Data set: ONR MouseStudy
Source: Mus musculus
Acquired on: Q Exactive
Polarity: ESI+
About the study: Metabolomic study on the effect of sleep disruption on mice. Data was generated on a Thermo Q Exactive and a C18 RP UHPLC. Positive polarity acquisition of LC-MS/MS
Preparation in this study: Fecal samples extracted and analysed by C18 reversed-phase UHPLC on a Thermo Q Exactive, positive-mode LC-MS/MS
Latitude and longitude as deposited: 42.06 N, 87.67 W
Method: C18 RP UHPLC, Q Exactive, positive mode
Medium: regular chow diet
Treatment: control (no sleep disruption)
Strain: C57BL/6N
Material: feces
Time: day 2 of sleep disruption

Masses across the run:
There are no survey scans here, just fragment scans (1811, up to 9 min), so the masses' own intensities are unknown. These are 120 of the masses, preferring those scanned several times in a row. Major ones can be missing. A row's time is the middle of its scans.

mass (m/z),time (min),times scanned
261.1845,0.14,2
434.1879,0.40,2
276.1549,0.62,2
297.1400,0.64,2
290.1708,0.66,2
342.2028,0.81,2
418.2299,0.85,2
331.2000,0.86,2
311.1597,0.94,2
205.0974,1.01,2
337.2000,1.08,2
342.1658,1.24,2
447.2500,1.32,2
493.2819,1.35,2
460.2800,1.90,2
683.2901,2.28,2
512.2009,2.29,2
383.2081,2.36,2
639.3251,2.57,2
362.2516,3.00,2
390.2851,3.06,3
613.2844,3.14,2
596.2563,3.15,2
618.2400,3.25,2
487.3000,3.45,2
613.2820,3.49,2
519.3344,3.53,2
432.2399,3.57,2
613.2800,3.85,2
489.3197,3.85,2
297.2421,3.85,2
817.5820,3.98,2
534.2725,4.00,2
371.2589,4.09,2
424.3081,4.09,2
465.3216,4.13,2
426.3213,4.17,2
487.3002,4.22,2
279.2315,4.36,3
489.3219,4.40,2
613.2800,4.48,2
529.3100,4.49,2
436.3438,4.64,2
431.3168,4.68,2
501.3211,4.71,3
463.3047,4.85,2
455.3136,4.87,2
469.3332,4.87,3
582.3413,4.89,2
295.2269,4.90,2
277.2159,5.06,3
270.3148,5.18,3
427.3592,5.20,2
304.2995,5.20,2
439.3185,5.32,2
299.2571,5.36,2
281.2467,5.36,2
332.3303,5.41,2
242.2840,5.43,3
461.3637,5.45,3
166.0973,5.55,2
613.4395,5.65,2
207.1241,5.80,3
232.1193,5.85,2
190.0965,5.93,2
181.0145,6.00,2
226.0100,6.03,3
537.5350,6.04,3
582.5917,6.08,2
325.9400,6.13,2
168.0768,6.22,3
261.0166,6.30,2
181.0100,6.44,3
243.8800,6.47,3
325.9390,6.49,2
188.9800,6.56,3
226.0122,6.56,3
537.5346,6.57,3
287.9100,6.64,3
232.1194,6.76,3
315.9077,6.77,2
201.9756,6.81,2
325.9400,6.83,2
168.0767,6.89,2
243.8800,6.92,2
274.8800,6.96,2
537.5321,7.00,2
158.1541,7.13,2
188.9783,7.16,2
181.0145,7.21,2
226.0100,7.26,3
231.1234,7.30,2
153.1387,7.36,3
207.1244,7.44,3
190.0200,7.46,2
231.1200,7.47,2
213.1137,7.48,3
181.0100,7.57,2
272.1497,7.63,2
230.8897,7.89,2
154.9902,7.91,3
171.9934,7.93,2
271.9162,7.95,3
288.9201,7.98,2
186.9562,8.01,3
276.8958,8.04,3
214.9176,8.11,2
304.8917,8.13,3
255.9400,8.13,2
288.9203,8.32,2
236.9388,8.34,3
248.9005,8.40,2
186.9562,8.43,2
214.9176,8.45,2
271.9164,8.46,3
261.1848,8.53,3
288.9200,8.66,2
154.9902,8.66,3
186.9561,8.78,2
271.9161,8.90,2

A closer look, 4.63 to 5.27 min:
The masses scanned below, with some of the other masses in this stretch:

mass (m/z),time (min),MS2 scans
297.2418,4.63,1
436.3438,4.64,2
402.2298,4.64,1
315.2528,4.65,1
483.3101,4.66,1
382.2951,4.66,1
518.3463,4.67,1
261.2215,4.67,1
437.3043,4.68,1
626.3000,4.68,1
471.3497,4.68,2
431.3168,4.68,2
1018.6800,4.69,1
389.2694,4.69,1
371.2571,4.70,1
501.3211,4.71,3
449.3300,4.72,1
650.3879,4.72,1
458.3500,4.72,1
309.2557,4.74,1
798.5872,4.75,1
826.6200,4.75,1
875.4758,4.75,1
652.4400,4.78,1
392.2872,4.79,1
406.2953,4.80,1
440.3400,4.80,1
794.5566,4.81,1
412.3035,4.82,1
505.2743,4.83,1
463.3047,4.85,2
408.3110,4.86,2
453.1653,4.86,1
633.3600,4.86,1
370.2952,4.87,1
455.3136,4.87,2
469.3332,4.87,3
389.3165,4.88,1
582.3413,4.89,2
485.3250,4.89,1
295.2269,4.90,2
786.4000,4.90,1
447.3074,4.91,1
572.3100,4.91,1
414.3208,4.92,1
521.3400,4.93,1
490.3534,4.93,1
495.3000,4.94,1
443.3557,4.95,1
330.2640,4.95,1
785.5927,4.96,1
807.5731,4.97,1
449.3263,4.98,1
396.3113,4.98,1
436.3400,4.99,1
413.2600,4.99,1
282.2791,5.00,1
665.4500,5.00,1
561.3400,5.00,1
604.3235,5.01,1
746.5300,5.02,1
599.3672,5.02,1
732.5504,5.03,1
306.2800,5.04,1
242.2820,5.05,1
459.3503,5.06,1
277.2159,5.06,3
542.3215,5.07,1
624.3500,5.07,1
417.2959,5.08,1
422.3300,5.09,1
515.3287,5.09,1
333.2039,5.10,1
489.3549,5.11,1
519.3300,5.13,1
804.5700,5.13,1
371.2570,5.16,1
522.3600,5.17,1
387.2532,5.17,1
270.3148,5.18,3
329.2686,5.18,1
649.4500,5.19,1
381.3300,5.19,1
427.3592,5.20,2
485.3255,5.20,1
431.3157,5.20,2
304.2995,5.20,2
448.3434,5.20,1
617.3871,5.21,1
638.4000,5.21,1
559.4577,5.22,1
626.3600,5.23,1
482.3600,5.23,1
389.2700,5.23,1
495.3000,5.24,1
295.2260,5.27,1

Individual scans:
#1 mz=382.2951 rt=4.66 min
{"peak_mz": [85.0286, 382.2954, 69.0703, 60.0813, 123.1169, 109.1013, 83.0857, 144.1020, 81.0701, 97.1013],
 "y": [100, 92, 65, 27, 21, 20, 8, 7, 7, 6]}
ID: Lipid: CAR 15:2 (C22H39NO4, [M+H]+). The chain is known only by its carbons and double bonds.
Peaks:
- 382.2954 = C22H40NO4+ (precursor)
- 144.1020 = C7H14NO2+
- 123.1169 = C9H15+
- 109.1013 = C8H13+
- 97.1013 = C7H13+
- 85.0286 = C4H5O2+
- 83.0857 = C6H11+
- 81.0701 = C6H9+
- 69.0703 = C5H9+
- 60.0813 = C3H10N+

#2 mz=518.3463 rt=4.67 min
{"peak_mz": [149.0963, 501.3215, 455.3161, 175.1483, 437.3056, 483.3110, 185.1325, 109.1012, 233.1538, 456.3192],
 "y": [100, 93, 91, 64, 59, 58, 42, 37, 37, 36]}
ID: C30H48NO6+; most likely C30H44O6 as [M+NH4]+. No structure assigned.
Peaks:
- 501.3215 = C30H45O6+ (NH3 lost)
- 483.3110 = C30H43O5+ (H2O + NH3 lost)
- 455.3161 = C29H43O4+ (CH5NO2 lost)
- 437.3056 = C29H41O3+
- 233.1538 = C15H21O2+
- 185.1325 = C14H17+
- 175.1483 = C13H19+
- 149.0963 = C10H13O+
- 109.1012 = C8H13+

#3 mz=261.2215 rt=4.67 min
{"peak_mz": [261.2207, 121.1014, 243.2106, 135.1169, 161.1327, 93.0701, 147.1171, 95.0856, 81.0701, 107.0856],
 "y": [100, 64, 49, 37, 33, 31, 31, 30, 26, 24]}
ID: Ion formula C18H29O+; adduct and structure open.
Peaks:
- 261.2207 = C18H29O+ (precursor)
- 243.2106 = C18H27+ (H2O lost)
- 161.1327 = C12H17+
- 147.1171 = C11H15+
- 135.1169 = C10H15+
- 107.0856 = C8H11+
- 95.0856 = C7H11+
- 93.0701 = C7H9+
- 81.0701 = C6H9+

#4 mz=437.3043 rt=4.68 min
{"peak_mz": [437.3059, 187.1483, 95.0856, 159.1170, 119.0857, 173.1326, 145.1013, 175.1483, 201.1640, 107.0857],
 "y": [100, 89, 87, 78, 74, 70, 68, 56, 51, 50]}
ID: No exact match. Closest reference: enoxolone, CC1(C(=O)O)CCC2(C)CCC3(C)C(=CC(=O)C4C5(C)CCC(O)C(C)(C)C5CCC43C)C2C1 ([M+H-H2O]+ 453.3363), shifted by -16.0313 (-CH4). That gives C29H41O3+. The link is tentative.
Peaks:
- 437.3059 = C29H41O3+ (precursor)
- 201.1640 = C15H21+
- 187.1483 = C14H19+
- 175.1483 = C13H19+
- 173.1326 = C13H17+
- 159.1170 = C12H15+
- 145.1013 = C11H13+
- 119.0857 = C9H11+
- 107.0857 = C8H11+
- 95.0856 = C7H11+

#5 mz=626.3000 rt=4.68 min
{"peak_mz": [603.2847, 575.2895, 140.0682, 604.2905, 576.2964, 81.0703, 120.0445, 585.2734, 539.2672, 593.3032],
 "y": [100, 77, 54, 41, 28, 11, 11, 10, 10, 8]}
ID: Small ions: 81.0703 C6H9+. No confident formula. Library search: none.

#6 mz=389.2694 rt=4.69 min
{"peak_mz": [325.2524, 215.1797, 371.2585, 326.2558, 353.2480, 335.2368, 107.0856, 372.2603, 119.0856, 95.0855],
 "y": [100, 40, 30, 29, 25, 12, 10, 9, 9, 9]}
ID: [M+H]+ of C24H36O4; a weak lead is 3,12-Diketocholanic acid, CC(CCC(=O)O)C1CCC2C3CCC4CC(=O)CCC4(C)C3CC(=O)C12C or something close to it. Class: Steroids and steroid derivatives.
Peaks:
- 371.2585 = C24H35O3+ (H2O lost)
- 353.2480 = C24H33O2+ (2 H2O lost)
- 335.2368 = C24H31O+ (3 H2O lost)
- 325.2524 = C23H33O+ (CH2O2 + H2O lost)
- 215.1797 = C16H23+
- 119.0856 = C9H11+
- 107.0856 = C8H11+
- 95.0855 = C7H11+
Structure candidates for C24H36O4 [M+H]+, most likely first:
- 3,12-Diketocholanic acid, CC(CCC(=O)O)C1CCC2C3CCC4CC(=O)CCC4(C)C3CC(=O)C12C 40%
- 7,12-Dioxo-5beta-cholan-24-oic acid, CC(CCC(=O)O)C1CCC2C3C(=O)CC4CCCCC4(C)C3CC(=O)C12C 4%
- not listed 56%

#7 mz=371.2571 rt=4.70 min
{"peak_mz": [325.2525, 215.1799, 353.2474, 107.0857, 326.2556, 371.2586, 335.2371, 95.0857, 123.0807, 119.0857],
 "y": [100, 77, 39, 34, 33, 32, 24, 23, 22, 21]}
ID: Elutes with scan 6, and the two masses fit one molecule, C24H36O4, as [M+H]+ there and [M+H-H2O]+ here. So this ion is probably C24H35O3+.
Peaks:
- 371.2586 = C24H35O3+ (precursor)
- 353.2474 = C24H33O2+ (H2O lost)
- 335.2371 = C24H31O+ (2 H2O lost)
- 325.2525 = C23H33O+ (CH2O2 lost)
- 215.1799 = C16H23+
- 123.0807 = C8H11O+
- 119.0857 = C9H11+
- 107.0857 = C8H11+
- 95.0857 = C7H11+

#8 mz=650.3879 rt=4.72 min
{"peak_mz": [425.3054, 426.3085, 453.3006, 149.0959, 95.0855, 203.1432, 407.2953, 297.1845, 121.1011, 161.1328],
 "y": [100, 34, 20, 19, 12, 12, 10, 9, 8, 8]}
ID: Ion formula C35H56NO10+; adduct and structure open.
Peaks:
- 453.3006 = C29H41O4+
- 425.3054 = C28H41O3+
- 407.2953 = C28H39O2+
- 297.1845 = C20H25O2+
- 203.1432 = C14H19O+
- 161.1328 = C12H17+
- 149.0959 = C10H13O+
- 95.0855 = C7H11+

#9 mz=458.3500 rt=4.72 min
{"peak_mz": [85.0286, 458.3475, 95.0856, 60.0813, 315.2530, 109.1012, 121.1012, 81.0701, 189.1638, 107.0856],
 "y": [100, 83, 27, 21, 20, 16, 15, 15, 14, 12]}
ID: Fragments are those of a acylcarnitine. Mass fits CAR 18:1;O2, C25H47NO6, as [M+H]+. Only the carbons, unsaturation and extra oxygens of the chain are known.
Peaks:
- 458.3475 = C25H48NO6+ (precursor)
- 315.2530 = C18H35O4+
- 189.1638 = C14H21+
- 109.1012 = C8H13+
- 107.0856 = C8H11+
- 95.0856 = C7H11+
- 85.0286 = C4H5O2+
- 81.0701 = C6H9+
- 60.0813 = C3H10N+

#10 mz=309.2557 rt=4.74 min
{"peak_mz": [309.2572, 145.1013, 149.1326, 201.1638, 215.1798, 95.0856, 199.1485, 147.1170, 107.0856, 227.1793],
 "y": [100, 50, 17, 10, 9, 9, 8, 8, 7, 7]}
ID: Ion formula C23H33+; adduct and structure open. Possibly formed in the source.
Peaks:
- 309.2572 = C23H33+ (precursor)
- 227.1793 = C17H23+ (C6H10 lost)
- 215.1798 = C16H23+ (C7H10 lost)
- 201.1638 = C15H21+
- 199.1485 = C15H19+
- 149.1326 = C11H17+
- 147.1170 = C11H15+
- 145.1013 = C11H13+
- 107.0856 = C8H11+
- 95.0856 = C7H11+

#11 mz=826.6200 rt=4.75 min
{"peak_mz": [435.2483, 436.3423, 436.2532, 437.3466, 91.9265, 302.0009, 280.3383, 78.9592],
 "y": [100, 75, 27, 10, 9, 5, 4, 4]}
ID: Best ion formula, uncertain: C50H84NO8+. Another ion of the same compound would help confirm this. Some main peaks are unassigned, so the spectrum may be mixed.

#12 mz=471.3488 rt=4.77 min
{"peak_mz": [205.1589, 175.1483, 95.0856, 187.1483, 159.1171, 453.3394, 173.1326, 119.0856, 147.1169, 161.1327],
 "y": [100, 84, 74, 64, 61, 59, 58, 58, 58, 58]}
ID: C30H47O4+; most likely C30H46O4 as [M+H]+. No structure assigned. Class: Prenol lipids.
Peaks:
- 453.3394 = C30H45O3+ (H2O lost)
- 205.1589 = C14H21O+
- 187.1483 = C14H19+
- 175.1483 = C13H19+
- 173.1326 = C13H17+
- 161.1327 = C12H17+
- 159.1171 = C12H15+
- 147.1169 = C11H15+
- 119.0856 = C9H11+
- 95.0856 = C7H11+
Structure candidates for C30H46O4 [M+H]+, most likely first:
- C=C(C)C1CCC2(C(=O)O)CCC3(C)C(CCC4C5(C)CCC(=O)C(C)(C)C5C(O)CC43C)C12 10%
- Gypsogenin, CC1(C)CCC2(C(=O)O)CCC3(C)C(=CCC4C5(C)CCC(O)C(C)(C=O)C5CCC43C)C2C1 7%
- not listed 83%

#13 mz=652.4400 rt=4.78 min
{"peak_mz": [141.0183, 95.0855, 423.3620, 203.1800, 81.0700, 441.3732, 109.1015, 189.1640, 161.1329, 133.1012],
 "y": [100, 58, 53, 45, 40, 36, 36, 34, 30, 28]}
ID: C36H62NO9+; most likely C36H58O9 as [M+NH4]+. No structure assigned.
Peaks:
- 441.3732 = C30H49O2+
- 423.3620 = C30H47O+
- 203.1800 = C15H23+
- 189.1640 = C14H21+
- 161.1329 = C12H17+
- 141.0183 = C6H5O4+
- 133.1012 = C10H13+
- 109.1015 = C8H13+
- 95.0855 = C7H11+
- 81.0700 = C6H9+

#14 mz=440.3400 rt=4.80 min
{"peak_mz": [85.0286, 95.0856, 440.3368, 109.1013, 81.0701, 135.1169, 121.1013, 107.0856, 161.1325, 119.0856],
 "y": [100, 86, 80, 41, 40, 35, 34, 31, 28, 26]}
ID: Comes out with scan 9, and the two masses fit one molecule, C25H47NO6, as [M+H]+ there and [M+H-H2O]+ here. That would make the ion C25H46NO5+.
Peaks:
- 440.3368 = C25H46NO5+ (precursor)
- 161.1325 = C12H17+
- 135.1169 = C10H15+
- 119.0856 = C9H11+
- 109.1013 = C8H13+
- 107.0856 = C8H11+
- 95.0856 = C7H11+
- 85.0286 = C4H5O2+
- 81.0701 = C6H9+

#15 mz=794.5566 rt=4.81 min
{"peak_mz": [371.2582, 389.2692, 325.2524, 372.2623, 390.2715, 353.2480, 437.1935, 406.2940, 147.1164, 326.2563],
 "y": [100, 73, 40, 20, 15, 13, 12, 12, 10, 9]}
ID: C48H76NO8+; most likely C24H36O4 as [2M+NH4]+. No structure assigned. Class: Steroids and steroid derivatives. Another ion of the same compound would help confirm this.
Peaks:
- 437.1935 = C26H29O6+
- 406.2940 = C24H40NO4+
- 389.2692 = C24H37O4+
- 371.2582 = C24H35O3+
- 353.2480 = C24H33O2+
- 325.2524 = C23H33O+
- 147.1164 = C11H15+

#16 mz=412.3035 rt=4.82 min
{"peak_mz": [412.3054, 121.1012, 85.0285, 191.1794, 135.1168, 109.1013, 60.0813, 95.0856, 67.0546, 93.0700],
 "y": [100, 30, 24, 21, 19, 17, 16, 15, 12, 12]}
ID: Level 3: CAR 16:2;O | C23H41NO5 | [M+H]+.
Peaks:
- 412.3054 = C23H42NO5+ (precursor)
- 191.1794 = C14H23+
- 135.1168 = C10H15+
- 109.1013 = C8H13+
- 95.0856 = C7H11+
- 93.0700 = C7H9+
- 85.0285 = C4H5O2+
- 67.0546 = C5H7+
- 60.0813 = C3H10N+

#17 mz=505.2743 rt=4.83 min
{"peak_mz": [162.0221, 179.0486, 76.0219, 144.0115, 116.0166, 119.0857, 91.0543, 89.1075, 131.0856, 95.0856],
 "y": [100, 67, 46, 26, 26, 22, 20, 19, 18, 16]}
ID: Best ion formula, uncertain: C27H41N2O5S+.
Peaks:
- 162.0221 = C5H8NO3S+
- 144.0115 = C5H6NO2S+
- 131.0856 = C10H11+
- 119.0857 = C9H11+
- 116.0166 = C4H6NOS+
- 95.0856 = C7H11+
- 91.0543 = C7H7+
- 89.1075 = C4H13N2+
- 76.0219 = C2H6NS+

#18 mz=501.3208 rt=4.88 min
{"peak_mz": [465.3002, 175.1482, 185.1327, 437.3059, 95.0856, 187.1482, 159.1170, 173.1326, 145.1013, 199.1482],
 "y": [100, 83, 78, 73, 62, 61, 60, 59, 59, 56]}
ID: This mass peaks at the same time as that of scan 2, and the two masses fit one molecule, C30H44O6, as [M+NH4]+ there and [M+H]+ here. The ion is then C30H45O6+.
Peaks:
- 465.3002 = C30H41O4+ (2 H2O lost)
- 437.3059 = C29H41O3+ (CH2O2 + H2O lost)
- 199.1482 = C15H19+
- 187.1482 = C14H19+
- 185.1327 = C14H17+
- 175.1482 = C13H19+
- 173.1326 = C13H17+
- 159.1170 = C12H15+
- 145.1013 = C11H13+
- 95.0856 = C7H11+

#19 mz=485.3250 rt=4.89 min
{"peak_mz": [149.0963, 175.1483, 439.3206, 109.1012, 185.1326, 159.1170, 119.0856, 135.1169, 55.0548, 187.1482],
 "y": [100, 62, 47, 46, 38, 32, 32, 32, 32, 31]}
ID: Level 3: related to the [M+H-H2O]+ ion of Asiatic Acid, CC1CCC2(C(=O)O)CCC3(C)C(=CCC4C5(C)CC(O)C(O)C(C)(CO)C5CCC43C)C2C1C, with +O -H2 (+13.9793 Da). That gives C30H45O5+. The formula is firmer than the structure.
Peaks:
- 439.3206 = C29H43O3+ (CH2O2 lost)
- 187.1482 = C14H19+
- 175.1483 = C13H19+
- 159.1170 = C12H15+
- 149.0963 = C10H13O+
- 135.1169 = C10H15+
- 119.0856 = C9H11+
- 109.1012 = C8H13+
- 55.0548 = C4H7+

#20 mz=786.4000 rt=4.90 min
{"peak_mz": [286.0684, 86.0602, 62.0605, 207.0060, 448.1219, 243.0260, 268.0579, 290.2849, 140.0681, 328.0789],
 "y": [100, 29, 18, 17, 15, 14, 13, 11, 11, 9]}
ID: Small ions: 86.0602 C4H8NO+, 62.0605 C2H8NO+. No confident formula. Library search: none.

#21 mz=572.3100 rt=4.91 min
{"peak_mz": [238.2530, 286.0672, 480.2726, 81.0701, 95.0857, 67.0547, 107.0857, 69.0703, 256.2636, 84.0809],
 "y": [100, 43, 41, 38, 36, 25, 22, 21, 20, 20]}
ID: Small ions: 107.0857 C8H11+, 95.0857 C7H11+, 84.0809 C5H10N+, 81.0701 C6H9+, 69.0703 C5H9+, 67.0547 C5H7+. No confident formula. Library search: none.

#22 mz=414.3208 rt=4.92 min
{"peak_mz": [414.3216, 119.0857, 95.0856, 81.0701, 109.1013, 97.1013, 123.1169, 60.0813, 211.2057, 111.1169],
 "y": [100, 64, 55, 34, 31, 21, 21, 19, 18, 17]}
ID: Ion formula C23H44NO5+; adduct and structure open.
Peaks:
- 414.3216 = C23H44NO5+ (precursor)
- 211.2057 = C14H27O+
- 123.1169 = C9H15+
- 119.0857 = C9H11+
- 111.1169 = C8H15+
- 109.1013 = C8H13+
- 97.1013 = C7H13+
- 95.0856 = C7H11+
- 81.0701 = C6H9+
- 60.0813 = C3H10N+

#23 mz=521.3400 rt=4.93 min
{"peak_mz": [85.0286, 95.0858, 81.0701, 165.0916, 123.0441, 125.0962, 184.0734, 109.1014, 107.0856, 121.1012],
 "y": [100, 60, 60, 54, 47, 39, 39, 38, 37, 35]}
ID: Small ions: 109.1014 C8H13+, 107.0856 C8H11+, 95.0858 C7H11+, 85.0286 C4H5O2+, 81.0701 C6H9+. Formula candidates: C29H49N2O4S+, score 0.24. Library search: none.

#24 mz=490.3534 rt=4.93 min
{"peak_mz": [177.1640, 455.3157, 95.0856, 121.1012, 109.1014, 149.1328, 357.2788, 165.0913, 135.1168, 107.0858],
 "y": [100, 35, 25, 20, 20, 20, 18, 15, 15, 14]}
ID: C29H48NO5+; most likely C29H44O5 as [M+NH4]+. No structure assigned.
Peaks:
- 455.3157 = C29H43O4+ (H2O + NH3 lost)
- 357.2788 = C24H37O2+
- 177.1640 = C13H21+
- 165.0913 = C10H13O2+
- 149.1328 = C11H17+
- 135.1168 = C10H15+
- 109.1014 = C8H13+
- 107.0858 = C8H11+
- 95.0856 = C7H11+

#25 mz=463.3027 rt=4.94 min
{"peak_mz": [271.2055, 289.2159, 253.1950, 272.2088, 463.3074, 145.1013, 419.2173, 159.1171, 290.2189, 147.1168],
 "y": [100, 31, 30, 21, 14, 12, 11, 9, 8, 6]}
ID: C27H43O6+; most likely C27H42O6 as [M+H]+. No structure assigned.
Peaks:
- 463.3074 = C27H43O6+ (precursor)
- 289.2159 = C19H29O2+
- 271.2055 = C19H27O+
- 253.1950 = C19H25+
- 159.1171 = C12H15+
- 147.1168 = C11H15+
- 145.1013 = C11H13+

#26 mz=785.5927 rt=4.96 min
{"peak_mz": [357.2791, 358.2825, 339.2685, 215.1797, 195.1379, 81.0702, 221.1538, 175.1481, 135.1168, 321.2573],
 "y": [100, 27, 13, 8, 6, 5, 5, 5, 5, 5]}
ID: Ion formula C48H81O8+; adduct and structure open. Class: Steroids and steroid derivatives.
Peaks:
- 357.2791 = C24H37O2+
- 339.2685 = C24H35O+
- 321.2573 = C24H33+
- 221.1538 = C14H21O2+
- 215.1797 = C16H23+
- 195.1379 = C12H19O2+
- 175.1481 = C13H19+
- 135.1168 = C10H15+
- 81.0702 = C6H9+

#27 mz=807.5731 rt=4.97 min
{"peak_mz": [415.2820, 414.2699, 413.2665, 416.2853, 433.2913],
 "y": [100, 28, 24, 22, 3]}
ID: Ion formula C48H80NaO8+; adduct and structure open. Class: Steroids and steroid derivatives.

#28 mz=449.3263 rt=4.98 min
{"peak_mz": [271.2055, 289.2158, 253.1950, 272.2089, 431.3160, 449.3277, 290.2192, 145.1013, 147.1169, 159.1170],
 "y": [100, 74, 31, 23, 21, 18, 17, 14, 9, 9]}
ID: C27H45O5+; most likely C27H44O5 as [M+H]+. No structure assigned. Class: Steroids and steroid derivatives.
Peaks:
- 449.3277 = C27H45O5+ (precursor)
- 431.3160 = C27H43O4+ (H2O lost)
- 289.2158 = C19H29O2+
- 271.2055 = C19H27O+
- 159.1170 = C12H15+
- 147.1169 = C11H15+
- 145.1013 = C11H13+

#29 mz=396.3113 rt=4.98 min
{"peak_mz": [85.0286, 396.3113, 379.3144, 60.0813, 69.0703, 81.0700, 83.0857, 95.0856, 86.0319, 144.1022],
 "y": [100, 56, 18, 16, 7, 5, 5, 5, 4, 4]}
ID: [M+H]+ of CAR 16:2, C23H41NO4 (rule-based lipid annotation). The chain is known only by its carbons and double bonds.
Peaks:
- 396.3113 = C23H42NO4+ (precursor)
- 95.0856 = C7H11+
- 85.0286 = C4H5O2+
- 83.0857 = C6H11+
- 81.0700 = C6H9+
- 69.0703 = C5H9+
- 60.0813 = C3H10N+

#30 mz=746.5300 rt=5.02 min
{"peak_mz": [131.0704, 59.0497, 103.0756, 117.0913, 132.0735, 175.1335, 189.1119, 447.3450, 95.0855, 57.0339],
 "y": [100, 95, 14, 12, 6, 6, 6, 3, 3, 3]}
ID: C36H76NO14+; most likely C36H72O14 as [M+NH4]+. No structure assigned. Class: Organooxygen compounds.
Peaks:
- 189.1119 = C9H17O4+
- 175.1335 = C9H19O3+
- 131.0704 = C6H11O3+
- 117.0913 = C6H13O2+
- 103.0756 = C5H11O2+
- 59.0497 = C3H7O+
Structure candidates for C36H72O14 [M+NH4]+, most likely first:
- CC(O)COC(C)COC(C)COC(C)COC(C)COC(C)COC(C)COC(C)COC(C)COC(C)COC(C)COCCC(=O)O 16%
- not listed 84%

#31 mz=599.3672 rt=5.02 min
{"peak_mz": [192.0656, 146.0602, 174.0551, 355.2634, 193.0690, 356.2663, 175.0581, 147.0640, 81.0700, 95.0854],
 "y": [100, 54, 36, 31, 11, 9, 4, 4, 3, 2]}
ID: C34H51N2O7+; most likely C34H47NO7 as [M+NH4]+. No structure assigned. Class: Steroids and steroid derivatives.
Peaks:
- 355.2634 = C24H35O2+
- 192.0656 = C10H10NO3+
- 174.0551 = C10H8NO2+
- 146.0602 = C9H8NO+
Structure candidates for C34H47NO7 [M+NH4]+, most likely first:
- CC(CCC(=O)O)C1CCC2C3C(O)CC4CC(OC(=O)CC5C(=O)Nc6ccccc65)CCC4(C)C3CC(O)C12C (in silico) 15%
- not listed 85%

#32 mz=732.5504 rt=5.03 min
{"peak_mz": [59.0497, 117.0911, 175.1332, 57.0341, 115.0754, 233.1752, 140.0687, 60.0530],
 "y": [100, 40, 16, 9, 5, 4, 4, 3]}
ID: Best structure, with high confidence: PPG (12), CC(O)COC(C)COC(C)COC(C)COC(C)COC(C)COC(C)COC(C)COC(C)COC(C)COC(C)COC(C)CO (C36H74O13, [M+NH4]+). Class: Organooxygen compounds.
Peaks:
- 233.1752 = C12H25O4+
- 175.1332 = C9H19O3+
- 117.0911 = C6H13O2+
- 115.0754 = C6H11O2+
- 59.0497 = C3H7O+
- 57.0341 = C3H5O+
Structure candidates for C36H74O13 [M+NH4]+, most likely first:
- PPG (12), CC(O)COC(C)COC(C)COC(C)COC(C)COC(C)COC(C)COC(C)COC(C)COC(C)COC(C)COC(C)CO 95%
- not listed 5%

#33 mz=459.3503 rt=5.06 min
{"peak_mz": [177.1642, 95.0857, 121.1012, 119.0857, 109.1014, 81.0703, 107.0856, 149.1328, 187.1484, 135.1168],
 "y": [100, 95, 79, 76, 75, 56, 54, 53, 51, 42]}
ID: C29H47O4+; most likely C29H46O4 as [M+H]+. No structure assigned. Class: Prenol lipids.
Peaks:
- 187.1484 = C14H19+
- 177.1642 = C13H21+
- 149.1328 = C11H17+
- 135.1168 = C10H15+
- 119.0857 = C9H11+
- 109.1014 = C8H13+
- 107.0856 = C8H11+
- 95.0857 = C7H11+
- 81.0703 = C6H9+

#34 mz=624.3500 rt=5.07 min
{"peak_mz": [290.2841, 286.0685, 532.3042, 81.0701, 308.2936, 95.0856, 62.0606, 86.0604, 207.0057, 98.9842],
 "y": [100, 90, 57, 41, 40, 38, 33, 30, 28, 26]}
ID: Small ions: 95.0856 C7H11+, 86.0604 C4H8NO+, 81.0701 C6H9+, 62.0606 C2H8NO+. Formula candidates: C29H55NO11P+, score 0.11. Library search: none.

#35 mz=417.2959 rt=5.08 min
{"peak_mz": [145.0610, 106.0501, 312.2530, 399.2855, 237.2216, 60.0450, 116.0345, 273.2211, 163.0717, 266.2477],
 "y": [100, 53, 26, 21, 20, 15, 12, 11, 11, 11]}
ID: C21H41N2O6+; most likely C21H40N2O6 as [M+H]+. No structure assigned. Class: Carboxylic acids and derivatives.
Peaks:
- 399.2855 = C21H39N2O5+ (H2O lost)
- 312.2530 = C18H34NO3+
- 273.2211 = C19H29O+
- 266.2477 = C17H32NO+
- 237.2216 = C16H29O+
- 163.0717 = C5H11N2O4+
- 145.0610 = C5H9N2O3+
- 116.0345 = C4H6NO3+
- 106.0501 = C3H8NO3+
- 60.0450 = C2H6NO+
Structure candidates for C21H40N2O6 [M+H]+, most likely first:
- CCCCCCCCCCCCCC(O)CC(=O)NCC(=O)NC(CO)C(=O)O (in silico) 15%
- CC(C)CCCCCCCCCCC(O)CC(=O)NCC(=O)NC(CO)C(=O)O (in silico) 6%
- not listed 79%

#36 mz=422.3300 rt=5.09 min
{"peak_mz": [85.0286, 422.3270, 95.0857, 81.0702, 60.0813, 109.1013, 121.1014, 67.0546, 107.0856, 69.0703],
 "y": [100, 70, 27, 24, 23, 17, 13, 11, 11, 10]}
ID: Ion formula C25H44NO4+; adduct and structure open. Class: Fatty Acyls.
Peaks:
- 422.3270 = C25H44NO4+ (precursor)
- 109.1013 = C8H13+
- 107.0856 = C8H11+
- 95.0857 = C7H11+
- 85.0286 = C4H5O2+
- 81.0702 = C6H9+
- 69.0703 = C5H9+
- 67.0546 = C5H7+
- 60.0813 = C3H10N+

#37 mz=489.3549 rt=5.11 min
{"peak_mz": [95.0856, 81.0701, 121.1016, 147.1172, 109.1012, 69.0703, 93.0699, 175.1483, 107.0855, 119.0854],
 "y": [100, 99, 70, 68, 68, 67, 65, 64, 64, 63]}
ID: Ion formula C30H49O5+; adduct and structure open. This scan alone may not settle the call.
Peaks:
- 175.1483 = C13H19+
- 147.1172 = C11H15+
- 119.0854 = C9H11+
- 109.1012 = C8H13+
- 107.0855 = C8H11+
- 95.0856 = C7H11+
- 93.0699 = C7H9+
- 81.0701 = C6H9+
- 69.0703 = C5H9+

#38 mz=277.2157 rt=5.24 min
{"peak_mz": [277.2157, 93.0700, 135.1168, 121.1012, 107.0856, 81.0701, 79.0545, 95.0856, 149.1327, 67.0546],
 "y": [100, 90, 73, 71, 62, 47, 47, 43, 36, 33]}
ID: Ion formula C18H29O2+; adduct and structure open.
Peaks:
- 277.2157 = C18H29O2+ (precursor)
- 149.1327 = C11H17+
- 135.1168 = C10H15+
- 107.0856 = C8H11+
- 95.0856 = C7H11+
- 93.0700 = C7H9+
- 81.0701 = C6H9+
- 79.0545 = C6H7+
- 67.0546 = C5H7+

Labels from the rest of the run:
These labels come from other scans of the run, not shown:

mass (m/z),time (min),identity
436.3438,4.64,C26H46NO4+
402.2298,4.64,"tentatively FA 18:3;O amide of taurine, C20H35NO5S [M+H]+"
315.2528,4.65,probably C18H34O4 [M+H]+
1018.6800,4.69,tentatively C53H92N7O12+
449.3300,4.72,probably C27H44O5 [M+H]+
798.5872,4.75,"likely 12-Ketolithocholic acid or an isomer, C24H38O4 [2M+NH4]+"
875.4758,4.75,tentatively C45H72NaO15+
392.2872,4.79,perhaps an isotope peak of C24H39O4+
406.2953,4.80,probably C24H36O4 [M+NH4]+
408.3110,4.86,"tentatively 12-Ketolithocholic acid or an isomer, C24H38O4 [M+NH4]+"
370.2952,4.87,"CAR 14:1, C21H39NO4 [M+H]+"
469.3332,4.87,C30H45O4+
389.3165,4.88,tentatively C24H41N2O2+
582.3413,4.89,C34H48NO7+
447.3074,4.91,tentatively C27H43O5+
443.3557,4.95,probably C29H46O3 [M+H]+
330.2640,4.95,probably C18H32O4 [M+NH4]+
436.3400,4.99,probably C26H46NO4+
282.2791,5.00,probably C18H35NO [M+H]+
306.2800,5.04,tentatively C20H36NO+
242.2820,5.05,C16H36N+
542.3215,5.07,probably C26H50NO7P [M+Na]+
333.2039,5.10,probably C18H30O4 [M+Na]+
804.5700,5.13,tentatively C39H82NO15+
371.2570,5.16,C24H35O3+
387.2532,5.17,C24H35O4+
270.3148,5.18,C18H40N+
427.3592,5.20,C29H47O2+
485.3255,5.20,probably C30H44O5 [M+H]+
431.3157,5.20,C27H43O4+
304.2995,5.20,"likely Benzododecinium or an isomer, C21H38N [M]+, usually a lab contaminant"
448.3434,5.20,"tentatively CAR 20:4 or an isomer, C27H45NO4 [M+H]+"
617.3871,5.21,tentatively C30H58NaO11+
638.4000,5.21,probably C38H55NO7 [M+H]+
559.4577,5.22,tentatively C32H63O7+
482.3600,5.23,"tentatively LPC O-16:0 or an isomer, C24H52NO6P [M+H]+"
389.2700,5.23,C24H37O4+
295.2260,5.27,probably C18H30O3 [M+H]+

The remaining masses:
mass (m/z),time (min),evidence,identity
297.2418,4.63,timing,probably [M+H-H2O]+ of the molecule that gives 315.2528 (C18H34O4)
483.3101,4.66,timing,probably [M+H-H2O]+ of the molecule that gives 518.3463 (C30H44O6)
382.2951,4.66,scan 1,"CAR 15:2, C22H39NO4 [M+H]+"
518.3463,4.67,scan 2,probably C30H44O6 [M+NH4]+
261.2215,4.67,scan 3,C18H29O+
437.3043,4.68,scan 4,C29H41O3+
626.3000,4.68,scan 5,unknown
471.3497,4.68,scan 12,probably C30H46O4 [M+H]+
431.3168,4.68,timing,probably [M+H-H2O]+ of the molecule that gives 449.3300 (C27H44O5)
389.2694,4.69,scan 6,"tentatively 3,12-Diketocholanic acid or an isomer, C24H36O4 [M+H]+"
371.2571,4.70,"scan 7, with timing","probably [M+H-H2O]+ of the molecule that gives 389.2694 (tentatively 3,12-Diketocholanic acid or an isomer)"
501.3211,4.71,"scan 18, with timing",probably [M+H]+ of the molecule that gives 518.3463 (C30H44O6)
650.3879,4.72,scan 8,C35H56NO10+
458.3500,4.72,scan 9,"CAR 18:1;O2, C25H47NO6 [M+H]+"
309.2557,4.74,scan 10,probably C23H33+
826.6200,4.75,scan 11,tentatively C50H84NO8+ (the spectrum may be mixed)
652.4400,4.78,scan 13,probably C36H58O9 [M+NH4]+
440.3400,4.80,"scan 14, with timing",probably [M+H-H2O]+ of the molecule that gives 458.3500 (CAR 18:1;O2)
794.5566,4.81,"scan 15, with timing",probably [2M+NH4]+ of the molecule that gives 406.2953 (C24H36O4)
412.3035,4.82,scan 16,"CAR 16:2;O, C23H41NO5 [M+H]+"
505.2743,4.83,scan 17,tentatively C27H41N2O5S+
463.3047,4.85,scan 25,probably C27H42O6 [M+H]+
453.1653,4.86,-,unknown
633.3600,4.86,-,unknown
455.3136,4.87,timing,probably [M+H-H2O]+ of the molecule that gives 490.3534 (C29H44O5)
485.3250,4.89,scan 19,C30H45O5+
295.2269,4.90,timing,probably [M+H-H2O]+ of the molecule that gives 330.2640 (C18H32O4)
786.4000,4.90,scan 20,unknown
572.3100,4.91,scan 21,unknown
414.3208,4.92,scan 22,C23H44NO5+
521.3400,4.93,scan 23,unknown
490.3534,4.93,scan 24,probably C29H44O5 [M+NH4]+
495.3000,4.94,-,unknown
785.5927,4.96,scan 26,C48H81O8+
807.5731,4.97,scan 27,C48H80NaO8+
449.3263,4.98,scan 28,probably C27H44O5 [M+H]+
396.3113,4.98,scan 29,"CAR 16:2, C23H41NO4 [M+H]+"
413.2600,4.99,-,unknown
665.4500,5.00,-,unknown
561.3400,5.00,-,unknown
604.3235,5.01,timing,probably [M+Na]+ of the molecule that gives 599.3672 (C34H47NO7)
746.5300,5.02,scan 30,probably C36H72O14 [M+NH4]+
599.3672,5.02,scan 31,probably C34H47NO7 [M+NH4]+
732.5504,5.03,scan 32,"PPG (12), C36H74O13 [M+NH4]+, usually a lab contaminant"
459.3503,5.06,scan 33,probably C29H46O4 [M+H]+
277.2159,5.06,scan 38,C18H29O2+
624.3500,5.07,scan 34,unknown
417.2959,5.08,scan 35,probably C21H40N2O6 [M+H]+
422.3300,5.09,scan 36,C25H44NO4+
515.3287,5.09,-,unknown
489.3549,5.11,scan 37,probably C30H49O5+
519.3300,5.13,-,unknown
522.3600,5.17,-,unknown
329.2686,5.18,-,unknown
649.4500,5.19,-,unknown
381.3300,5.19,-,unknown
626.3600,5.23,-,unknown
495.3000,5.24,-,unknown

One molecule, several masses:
- At 4.65 min, 2 masses probably come from one molecule, C18H34O4: 315.2528 [M+H]+ and 297.2418 [M+H-H2O]+.
- At 4.67 min, 3 masses probably come from one molecule, C30H44O6: 518.3463 [M+NH4]+, 501.3211 [M+H]+ and 483.3101 [M+H-H2O]+.
- At 4.69 min, 2 masses probably come from one molecule, tentatively 3,12-Diketocholanic acid or an isomer (C24H36O4): 389.2694 [M+H]+ and 371.2571 [M+H-H2O]+.
- At 4.72 min, 2 masses probably come from one molecule, C27H44O5: 449.3300 [M+H]+ and 431.3168 [M+H-H2O]+.
- At 4.72 min, 2 masses probably come from one molecule, CAR 18:1;O2 (C25H47NO6): 458.3500 [M+H]+ and 440.3400 [M+H-H2O]+.
- At 4.80 min, 2 masses probably come from one molecule, C24H36O4: 406.2953 [M+NH4]+ and 794.5566 [2M+NH4]+.
- At 4.93 min, 2 masses probably come from one molecule, C29H44O5: 490.3534 [M+NH4]+ and 455.3136 [M+H-H2O]+.
- At 4.95 min, 2 masses probably come from one molecule, C18H32O4: 330.2640 [M+NH4]+ and 295.2269 [M+H-H2O]+.
- At 5.02 min, 2 masses probably come from one molecule, C34H47NO7: 599.3672 [M+NH4]+ and 604.3235 [M+Na]+.